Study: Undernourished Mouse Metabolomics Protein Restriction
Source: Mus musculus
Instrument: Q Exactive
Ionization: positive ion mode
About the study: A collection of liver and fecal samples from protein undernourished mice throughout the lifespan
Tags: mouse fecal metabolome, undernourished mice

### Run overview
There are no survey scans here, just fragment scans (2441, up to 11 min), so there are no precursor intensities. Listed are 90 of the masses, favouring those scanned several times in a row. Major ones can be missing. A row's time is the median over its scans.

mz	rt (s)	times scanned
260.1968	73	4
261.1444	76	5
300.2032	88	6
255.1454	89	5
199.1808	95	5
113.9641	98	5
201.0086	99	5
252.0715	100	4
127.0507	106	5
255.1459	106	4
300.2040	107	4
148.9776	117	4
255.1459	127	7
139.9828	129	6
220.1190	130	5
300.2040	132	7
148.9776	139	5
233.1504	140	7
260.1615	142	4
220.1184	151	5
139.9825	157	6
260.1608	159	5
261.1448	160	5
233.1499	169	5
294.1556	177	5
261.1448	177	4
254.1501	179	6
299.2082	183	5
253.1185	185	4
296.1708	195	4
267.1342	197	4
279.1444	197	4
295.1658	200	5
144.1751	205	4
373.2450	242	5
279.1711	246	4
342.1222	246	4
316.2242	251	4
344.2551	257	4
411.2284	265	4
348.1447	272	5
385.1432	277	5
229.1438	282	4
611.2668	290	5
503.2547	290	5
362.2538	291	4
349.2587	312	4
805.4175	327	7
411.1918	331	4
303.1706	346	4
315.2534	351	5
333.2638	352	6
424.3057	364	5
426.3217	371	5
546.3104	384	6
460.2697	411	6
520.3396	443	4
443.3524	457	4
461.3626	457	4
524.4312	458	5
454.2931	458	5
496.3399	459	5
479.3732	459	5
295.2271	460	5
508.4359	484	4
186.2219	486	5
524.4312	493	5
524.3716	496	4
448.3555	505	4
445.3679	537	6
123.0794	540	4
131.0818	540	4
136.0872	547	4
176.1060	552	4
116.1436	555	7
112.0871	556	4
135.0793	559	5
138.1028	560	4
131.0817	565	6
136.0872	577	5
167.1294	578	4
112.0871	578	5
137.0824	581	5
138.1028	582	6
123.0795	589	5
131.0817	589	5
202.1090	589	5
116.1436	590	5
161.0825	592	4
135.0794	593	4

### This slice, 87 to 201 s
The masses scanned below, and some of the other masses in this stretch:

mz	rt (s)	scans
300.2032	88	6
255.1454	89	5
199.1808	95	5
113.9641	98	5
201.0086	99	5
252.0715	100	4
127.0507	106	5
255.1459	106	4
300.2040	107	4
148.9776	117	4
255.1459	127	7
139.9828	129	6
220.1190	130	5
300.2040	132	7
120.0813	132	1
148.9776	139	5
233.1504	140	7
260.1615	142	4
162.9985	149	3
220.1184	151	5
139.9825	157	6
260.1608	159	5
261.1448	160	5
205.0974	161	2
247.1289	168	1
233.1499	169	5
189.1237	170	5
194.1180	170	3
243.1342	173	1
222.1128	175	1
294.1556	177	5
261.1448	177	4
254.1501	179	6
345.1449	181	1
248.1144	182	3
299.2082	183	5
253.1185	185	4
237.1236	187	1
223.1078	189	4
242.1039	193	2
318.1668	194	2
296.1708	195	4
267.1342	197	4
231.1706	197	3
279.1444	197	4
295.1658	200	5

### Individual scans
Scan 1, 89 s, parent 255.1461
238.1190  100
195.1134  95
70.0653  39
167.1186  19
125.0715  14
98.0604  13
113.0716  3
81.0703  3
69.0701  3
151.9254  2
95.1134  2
Ion C11H19N4O3+, likely [M+H]+ of C11H18N4O3; structure open.
Candidates for C11H18N4O3 [M+H]+, with the chance of each: NC(=O)NCCCC1NC(=O)C2CCCN2C1=O (in silico): 20% | none of these: 80%
Annotated peaks: 238.1190 C11H16N3O3+ (loss of NH3) | 195.1134 C10H15N2O2+ (loss of CH4N2O) | 167.1186 C9H15N2O+ (loss of C2H4N2O2) | 125.0715 C6H9N2O+ (loss of C5H10N2O2) | 98.0604 C5H8NO+ (loss of C6H11N3O2) | 70.0653 C4H8N+ (loss of C7H11N3O3)

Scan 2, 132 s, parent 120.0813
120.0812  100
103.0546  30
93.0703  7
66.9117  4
Ion formula probably C8H10N+.
Annotated peaks: 120.0812 C8H10N+ (precursor) | 103.0546 C8H7+ (loss of NH3) | 93.0703 C7H9+ (loss of HCN)

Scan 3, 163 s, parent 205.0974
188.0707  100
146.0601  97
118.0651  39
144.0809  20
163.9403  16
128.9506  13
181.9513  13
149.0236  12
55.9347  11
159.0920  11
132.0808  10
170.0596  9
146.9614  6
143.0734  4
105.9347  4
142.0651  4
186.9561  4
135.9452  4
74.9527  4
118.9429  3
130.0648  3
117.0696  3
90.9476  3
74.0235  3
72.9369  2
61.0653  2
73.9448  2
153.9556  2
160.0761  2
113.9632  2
[M+H]+ of C11H12N2O2. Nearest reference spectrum Tryptophan, NC(Cc1c[nH]c2ccccc12)C(=O)O; the fit is partial, so an isomer is as likely.
Annotated peaks: 188.0707 C11H10NO2+ (loss of NH3) | 170.0596 C11H8NO+ (loss of H2O + NH3) | 160.0761 C10H10NO+ (loss of CH3NO) | 159.0920 C10H11N2+ (loss of CH2O2) | 146.0601 C9H8NO+ (loss of C2H5NO) | 144.0809 C10H10N+ (loss of CH3NO2) | 142.0651 C10H8N+ (loss of CH5NO2) | 132.0808 C9H10N+ (loss of C2H3NO2) | 130.0648 C9H8N+ (loss of C2H5NO2) | 118.0651 C8H8N+ (loss of C3H5NO2) | 117.0696 C9H9+ (loss of C2H4N2O2) | 74.0235 C2H4NO2+ (loss of C9H9N)

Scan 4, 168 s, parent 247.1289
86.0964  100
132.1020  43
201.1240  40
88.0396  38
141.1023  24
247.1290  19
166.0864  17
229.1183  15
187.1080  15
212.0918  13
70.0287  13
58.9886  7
Ion C10H19N2O5+, likely [M+H]+ of C10H18N2O5; structure open.
Candidates for C10H18N2O5 [M+H]+, with the chance of each: beta-Aspartylleucine, CC(C)CC(NC(=O)CC(N)C(=O)O)C(=O)O: 43% | Asp-Ile, CCC(C)C(NC(=O)C(N)CC(=O)O)C(=O)O: 3% | none of these: 54%
Annotated peaks: 247.1290 C10H19N2O5+ (precursor) | 229.1183 C10H17N2O4+ (loss of H2O) | 212.0918 C10H14NO4+ (loss of H2O + NH3) | 201.1240 C9H17N2O3+ (loss of CH2O2) | 187.1080 C8H15N2O3+ (loss of C2H4O2) | 166.0864 C9H12NO2+ | 141.1023 C7H13N2O+ (loss of C3H6O4) | 132.1020 C6H14NO2+ (loss of C4H5NO3) | 88.0396 C3H6NO2+ (loss of C7H13NO3) | 86.0964 C5H12N+ (loss of C5H7NO5) | 70.0287 C3H4NO+ (loss of C7H15NO4)

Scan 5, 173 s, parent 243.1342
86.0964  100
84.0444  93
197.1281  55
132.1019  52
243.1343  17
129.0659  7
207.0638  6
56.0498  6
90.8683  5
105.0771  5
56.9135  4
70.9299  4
Ion formula C11H19N2O4+; adduct and structure open. Class: Carboxylic acids and derivatives.
Annotated peaks: 243.1343 C11H19N2O4+ (precursor) | 197.1281 C10H17N2O2+ (loss of CH2O2) | 132.1019 C6H14NO2+ (loss of C5H5NO2) | 129.0659 C5H9N2O2+ (loss of C6H10O2) | 86.0964 C5H12N+ (loss of C6H7NO4) | 84.0444 C4H6NO+ (loss of C7H13NO3) | 56.0498 C3H6N+ (loss of C8H13NO4)

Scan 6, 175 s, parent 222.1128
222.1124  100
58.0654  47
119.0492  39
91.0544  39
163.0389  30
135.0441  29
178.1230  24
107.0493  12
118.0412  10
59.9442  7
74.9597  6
Ion formula C12H16NO3+; adduct and structure open.
Annotated peaks: 222.1124 C12H16NO3+ (precursor) | 178.1230 C11H16NO+ (loss of CO2) | 163.0389 C9H7O3+ (loss of C3H9N) | 135.0441 C8H7O2+ (loss of C4H9NO) | 119.0492 C8H7O+ (loss of C4H9NO2) | 118.0412 C8H6O+• | 107.0493 C7H7O+ (loss of C5H9NO2) | 91.0544 C7H7+ (loss of C5H9NO3) | 58.0654 C3H8N+ (loss of C9H8O3)

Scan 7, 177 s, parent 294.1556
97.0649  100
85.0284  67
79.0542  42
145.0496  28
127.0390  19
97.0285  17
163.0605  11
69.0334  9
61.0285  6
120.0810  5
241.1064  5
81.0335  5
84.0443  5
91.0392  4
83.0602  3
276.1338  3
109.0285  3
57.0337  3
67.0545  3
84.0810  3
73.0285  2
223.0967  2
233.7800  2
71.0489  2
Ion C12H24NO7+, likely [M+NH4]+ of C12H20O7; structure open. Class: Organooxygen compounds.
Candidates for C12H20O7 [M+NH4]+, with the chance of each: O=C1CCC(OC2OC(CO)C(O)C(O)C2O)CC1: 7% | OCC1OC(OC2CC=CCC2O)C(O)C(O)C1O (in silico): 6% | none of these: 87%
Annotated peaks: 241.1064 C12H17O5+ (loss of 2 H2O + NH3) | 163.0605 C6H11O5+ (loss of C6H13NO2) | 145.0496 C6H9O4+ (loss of C6H15NO3) | 127.0390 C6H7O3+ | 97.0649 C6H9O+ (loss of C6H15NO6) | 97.0285 C5H5O2+ | 85.0284 C4H5O2+ | 81.0335 C5H5O+ | 79.0542 C6H7+ | 69.0334 C4H5O+ | 61.0285 C2H5O2+

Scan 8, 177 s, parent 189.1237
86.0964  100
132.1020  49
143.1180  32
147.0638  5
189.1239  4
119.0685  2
Ion C8H17N2O3+, likely [M+H]+ of C8H16N2O3; structure open. Class: Carboxylic acids and derivatives.
Candidates for C8H16N2O3 [M+H]+, with the chance of each: Gly-Ile, CCC(C)C(NC(=O)CN)C(=O)O: 16% | Gly-Leu, CC(C)CC(NC(=O)CN)C(=O)O: 12% | none of these: 72%
Annotated peaks: 189.1239 C8H17N2O3+ (precursor) | 143.1180 C7H15N2O+ (loss of CH2O2) | 132.1020 C6H14NO2+ (loss of C2H3NO) | 86.0964 C5H12N+ (loss of C3H5NO3)

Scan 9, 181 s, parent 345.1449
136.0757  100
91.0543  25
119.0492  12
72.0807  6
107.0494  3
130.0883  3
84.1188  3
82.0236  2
Likely Tyr-Tyr, NC(Cc1ccc(O)cc1)C(=O)NC(Cc1ccc(O)cc1)C(=O)O or a close isomer (C18H20N2O5, [M+H]+). Class: Carboxylic acids and derivatives.
Annotated peaks: 136.0757 C8H10NO+ | 119.0492 C8H7O+ | 91.0543 C7H7+ | 72.0807 C4H10N+

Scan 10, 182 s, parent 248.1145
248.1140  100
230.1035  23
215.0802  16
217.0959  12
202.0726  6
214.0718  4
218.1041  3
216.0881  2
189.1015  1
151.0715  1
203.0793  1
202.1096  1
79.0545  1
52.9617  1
Ion C11H14N5O2+, likely [M+H]+ of C11H13N5O2; structure open.
Candidates for C11H13N5O2 [M+H]+, with the chance of each: CC(CO)c1cn2c3nc[nH]c3c(=O)n(C)c2n1 (in silico): 17% | none of these: 83%
Annotated peaks: 248.1140 C11H14N5O2+ (precursor) | 230.1035 C11H12N5O+ (loss of H2O) | 218.1041 C10H12N5O+ (loss of CH2O) | 217.0959 C10H11N5O+• | 216.0881 C10H10N5O+ (loss of CH4O) | 215.0802 C10H9N5O+• | 214.0718 C10H8N5O+ | 202.1096 C10H12N5+ (loss of CH2O2) | 202.0726 C9H8N5O+ (loss of C2H6O) | 79.0545 C6H7+ (loss of C5H7N5O2)

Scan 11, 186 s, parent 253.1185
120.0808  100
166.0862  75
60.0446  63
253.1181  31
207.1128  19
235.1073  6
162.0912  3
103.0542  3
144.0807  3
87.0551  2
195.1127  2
Level 3: C12H16N2O4 | [M+H]+ | Ser-phe or isomer | NC(CO)C(=O)NC(Cc1ccccc1)C(=O)O. Belongs to Organic acids and derivatives / Carboxylic acids and derivatives.
Annotated peaks: 253.1181 C12H17N2O4+ (precursor) | 235.1073 C12H15N2O3+ (loss of H2O) | 207.1128 C11H15N2O2+ (loss of CH2O2) | 195.1127 C10H15N2O2+ (loss of C2H2O2) | 166.0862 C9H12NO2+ (loss of C3H5NO2) | 162.0912 C10H12NO+ (loss of C2H5NO3) | 144.0807 C10H10N+ (loss of C2H7NO4) | 120.0808 C8H10N+ (loss of C4H7NO4) | 87.0551 C3H7N2O+ (loss of C9H10O3) | 60.0446 C2H6NO+ (loss of C10H11NO3)

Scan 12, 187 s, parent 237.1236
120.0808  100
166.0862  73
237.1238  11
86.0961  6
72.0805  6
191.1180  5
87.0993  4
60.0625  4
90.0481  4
Ion C12H17N2O3+, likely [M+H]+ of C12H16N2O3; structure open. Class: Carboxylic acids and derivatives.
Candidates for C12H16N2O3 [M+H]+, with the chance of each: Ala-phe, CC(N)C(=O)NC(Cc1ccccc1)C(=O)O: 30% | none of these: 70%
Annotated peaks: 237.1238 C12H17N2O3+ (precursor) | 191.1180 C11H15N2O+ (loss of CH2O2) | 166.0862 C9H12NO2+ (loss of C3H5NO) | 120.0808 C8H10N+ (loss of C4H7NO3) | 86.0961 C5H12N+ (loss of C7H5NO3) | 72.0805 C4H10N+ (loss of C8H7NO3)

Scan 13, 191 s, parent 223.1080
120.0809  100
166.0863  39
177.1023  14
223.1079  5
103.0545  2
Neutral formula C11H14N2O3 ([M+H]+); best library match Glycyl-L-phenylalanine, SMILES NCC(=O)NC(Cc1ccccc1)C(=O)O.
Annotated peaks: 223.1079 C11H15N2O3+ (precursor) | 177.1023 C10H13N2O+ (loss of CH2O2) | 166.0863 C9H12NO2+ (*NC(Cc1ccccc1)C(=O)O) | 120.0809 C8H10N+ phenylalanine immonium | 103.0545 C8H7+ (loss of C3H8N2O3)

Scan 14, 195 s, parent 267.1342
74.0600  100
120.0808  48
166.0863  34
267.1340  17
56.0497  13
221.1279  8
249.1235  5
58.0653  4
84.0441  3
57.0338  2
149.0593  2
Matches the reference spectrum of H-Thr-Phe-OH. Formula C13H18N2O4, ion [M+H]+, structure c1ccccc1CC(NC(=O)C(N)C(C)O)C(=O)O.
Annotated peaks: 267.1340 C13H19N2O4+ (precursor) | 249.1235 C13H17N2O3+ (loss of H2O) | 221.1279 C12H17N2O2+ (loss of CH2O2) | 166.0863 C9H12NO2+ (*NC(Cc1ccccc1)C(=O)O) | 149.0593 C9H9O2+ (*C(Cc1ccccc1)C(=O)O) | 120.0808 C8H10N+ phenylalanine immonium | 84.0441 C4H6NO+ (loss of C9H13NO3) | 74.0600 C3H8NO+ (loss of C10H11NO3) | 58.0653 C3H8N+ | 57.0338 C3H5O+ | 56.0497 C3H6N+

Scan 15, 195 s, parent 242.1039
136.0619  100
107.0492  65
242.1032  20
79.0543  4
Ion C12H12N5O+, likely [M+H]+ of C12H11N5O; structure open. Class: Imidazopyrimidines.
Annotated peaks: 242.1032 C12H12N5O+ (precursor) | 136.0619 C5H6N5+ (loss of C7H6O) | 107.0492 C7H7O+ (loss of C5H5N5)

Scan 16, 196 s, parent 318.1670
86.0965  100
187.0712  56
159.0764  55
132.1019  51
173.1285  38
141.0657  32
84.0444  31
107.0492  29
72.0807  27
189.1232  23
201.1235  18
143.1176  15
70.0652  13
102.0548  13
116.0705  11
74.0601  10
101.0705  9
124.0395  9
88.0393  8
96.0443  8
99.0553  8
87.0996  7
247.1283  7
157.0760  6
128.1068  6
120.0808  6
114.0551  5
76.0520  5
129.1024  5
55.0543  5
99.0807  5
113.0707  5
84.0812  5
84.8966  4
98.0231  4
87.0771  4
Ion C13H24N3O6+, likely [M+H]+ of C13H23N3O6; structure open.
Candidates for C13H23N3O6 [M+H]+, with the chance of each: Glu-Gly-Ile, CCC(C)C(NC(=O)CNC(=O)C(N)CCC(=O)O)C(=O)O: 9% | Glu-Gly-Leu, CC(C)CC(NC(=O)CNC(=O)C(N)CCC(=O)O)C(=O)O: 4% | Gly-Glu-Ile, CCC(C)C(NC(=O)C(CCC(=O)O)NC(=O)CN)C(=O)O: 4% | Gly-Glu-Leu, CC(C)CC(NC(=O)C(CCC(=O)O)NC(=O)CN)C(=O)O: 3% | none of these: 80%
Annotated peaks: 247.1283 C10H19N2O5+ (loss of C3H5NO) | 201.1235 C9H17N2O3+ (loss of C4H7NO3) | 189.1232 C8H17N2O3+ (loss of C5H7NO3) | 187.0712 C7H11N2O4+ (loss of C6H13NO2) | 173.1285 C8H17N2O2+ (loss of C5H7NO4) | 159.0764 C6H11N2O3+ (loss of C7H13NO3) | 157.0760 C10H9N2+ | 143.1176 C7H15N2O+ (loss of C6H9NO5) | 141.0657 C6H9N2O2+ (loss of C7H15NO4) | 132.1019 C6H14NO2+ (loss of C7H10N2O4) | 129.1024 C6H13N2O+ (loss of C7H11NO5) | 128.1068 C7H14NO+ (loss of C6H10N2O5) | 124.0395 C6H6NO2+ (loss of C7H18N2O4) | 120.0808 C8H10N+ (loss of C5H14N2O6) | 116.0705 C5H10NO2+ | 114.0551 C5H8NO2+ | 113.0707 C5H9N2O+ | 107.0492 C7H7O+ | 102.0548 C4H8NO2+ | 101.0705 C4H9N2O+ | 99.0807 C6H11O+ | 99.0553 C4H7N2O+ | 98.0231 C4H4NO2+ | 96.0443 C5H6NO+ | 88.0393 C3H6NO2+ | 86.0965 C5H12N+ | 84.0812 C5H10N+ | 84.0444 C4H6NO+ | 74.0601 C3H8NO+ | 72.0807 C4H10N+ | 70.0652 C4H8N+ | 55.0543 C4H7+

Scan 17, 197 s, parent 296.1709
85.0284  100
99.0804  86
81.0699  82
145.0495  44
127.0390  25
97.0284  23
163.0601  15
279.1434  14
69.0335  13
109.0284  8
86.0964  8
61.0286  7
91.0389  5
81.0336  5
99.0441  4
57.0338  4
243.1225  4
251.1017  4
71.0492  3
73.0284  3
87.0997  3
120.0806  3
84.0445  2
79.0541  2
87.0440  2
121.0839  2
Ion formula C12H26NO7+; adduct and structure open. Class: Organooxygen compounds.
Annotated peaks: 279.1434 C12H23O7+ (loss of NH3) | 163.0601 C6H11O5+ (loss of C6H15NO2) | 145.0495 C6H9O4+ | 127.0390 C6H7O3+ | 109.0284 C6H5O2+ | 99.0804 C6H11O+ (loss of C6H15NO6) | 99.0441 C5H7O2+ | 97.0284 C5H5O2+ | 91.0389 C3H7O3+ | 85.0284 C4H5O2+ | 81.0699 C6H9+ | 81.0336 C5H5O+ | 69.0335 C4H5O+ | 61.0286 C2H5O2+

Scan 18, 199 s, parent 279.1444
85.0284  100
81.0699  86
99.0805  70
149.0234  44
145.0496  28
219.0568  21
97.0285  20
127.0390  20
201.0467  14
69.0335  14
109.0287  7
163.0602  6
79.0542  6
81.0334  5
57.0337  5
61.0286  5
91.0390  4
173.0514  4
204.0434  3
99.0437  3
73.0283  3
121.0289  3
Ion C12H23O7+, likely [M+H]+ of C12H22O7; structure open. Class: Organooxygen compounds.
Candidates for C12H22O7 [M+H]+, with the chance of each: OCC1OC(OC2CCC(O)CC2)C(O)C(O)C1O: 14% | OCC1OC(OC2CCCCC2O)C(O)C(O)C1O (in silico): 9% | none of these: 77%
Annotated peaks: 163.0602 C6H11O5+ (loss of C6H12O2) | 149.0234 C8H5O3+ | 145.0496 C6H9O4+ (loss of C6H14O3) | 127.0390 C6H7O3+ | 109.0287 C6H5O2+ | 99.0805 C6H11O+ (loss of C6H12O6) | 97.0285 C5H5O2+ | 91.0390 C3H7O3+ (loss of C9H16O4) | 85.0284 C4H5O2+ (loss of C8H18O5) | 81.0699 C6H9+ (loss of C6H14O7) | 81.0334 C5H5O+ | 79.0542 C6H7+ | 69.0335 C4H5O+ | 61.0286 C2H5O2+ | 57.0337 C3H5O+

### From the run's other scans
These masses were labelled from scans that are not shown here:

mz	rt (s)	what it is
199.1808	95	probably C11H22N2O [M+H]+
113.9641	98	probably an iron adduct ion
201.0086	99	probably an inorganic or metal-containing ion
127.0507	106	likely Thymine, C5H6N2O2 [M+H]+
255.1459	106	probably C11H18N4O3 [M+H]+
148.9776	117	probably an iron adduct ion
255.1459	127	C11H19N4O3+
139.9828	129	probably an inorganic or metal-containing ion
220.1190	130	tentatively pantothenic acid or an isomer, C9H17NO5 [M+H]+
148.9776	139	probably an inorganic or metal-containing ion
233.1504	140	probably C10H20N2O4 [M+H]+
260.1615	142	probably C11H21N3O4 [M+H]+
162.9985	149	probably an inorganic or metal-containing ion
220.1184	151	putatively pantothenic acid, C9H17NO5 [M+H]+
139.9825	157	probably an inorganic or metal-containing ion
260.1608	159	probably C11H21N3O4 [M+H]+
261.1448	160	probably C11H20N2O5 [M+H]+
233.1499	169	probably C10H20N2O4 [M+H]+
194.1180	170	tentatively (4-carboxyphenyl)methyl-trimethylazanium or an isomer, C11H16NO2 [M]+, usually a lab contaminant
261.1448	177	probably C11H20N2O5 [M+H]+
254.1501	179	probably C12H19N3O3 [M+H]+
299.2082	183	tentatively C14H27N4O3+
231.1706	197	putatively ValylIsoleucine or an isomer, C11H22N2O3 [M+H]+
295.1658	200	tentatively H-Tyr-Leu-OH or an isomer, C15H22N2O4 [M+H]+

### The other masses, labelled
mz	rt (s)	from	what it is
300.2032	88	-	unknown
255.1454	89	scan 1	probably C11H18N4O3 [M+H]+
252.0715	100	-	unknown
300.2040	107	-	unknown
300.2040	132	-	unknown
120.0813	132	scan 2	tentatively C8H10N+
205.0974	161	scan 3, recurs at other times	tentatively Tryptophan or an isomer, C11H12N2O2 [M+H]+ (perhaps background, or a peak's tail)
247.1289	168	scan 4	probably C10H18N2O5 [M+H]+
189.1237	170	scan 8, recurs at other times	probably C8H16N2O3 [M+H]+ (perhaps background, or a peak's tail)
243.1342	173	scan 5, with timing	probably [M+H-H2O]+ of the molecule that gives 261.1448 (C11H20N2O5)
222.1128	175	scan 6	C12H16NO3+
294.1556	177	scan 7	probably C12H20O7 [M+NH4]+
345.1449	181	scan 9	likely Tyr-Tyr or an isomer, C18H20N2O5 [M+H]+
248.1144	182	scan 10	probably C11H13N5O2 [M+H]+
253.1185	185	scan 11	tentatively Ser-phe or an isomer, C12H16N2O4 [M+H]+
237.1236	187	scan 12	probably C12H16N2O3 [M+H]+
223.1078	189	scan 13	putatively Glycyl-L-phenylalanine, C11H14N2O3 [M+H]+
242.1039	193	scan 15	probably C12H11N5O [M+H]+
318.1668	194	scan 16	probably C13H23N3O6 [M+H]+
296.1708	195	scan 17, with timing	probably [M+NH4]+ of the molecule that gives 279.1444 (C12H22O7)
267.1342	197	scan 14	putatively H-Thr-Phe-OH, C13H18N2O4 [M+H]+
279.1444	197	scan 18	probably C12H22O7 [M+H]+

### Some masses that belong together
- At 177 s, 2 masses probably come from one molecule, C11H20N2O5: 261.1448 [M+H]+ and 243.1342 [M+H-H2O]+.
- At 197 s, 2 masses probably come from one molecule, C12H22O7: 279.1444 [M+H]+ and 296.1708 [M+NH4]+.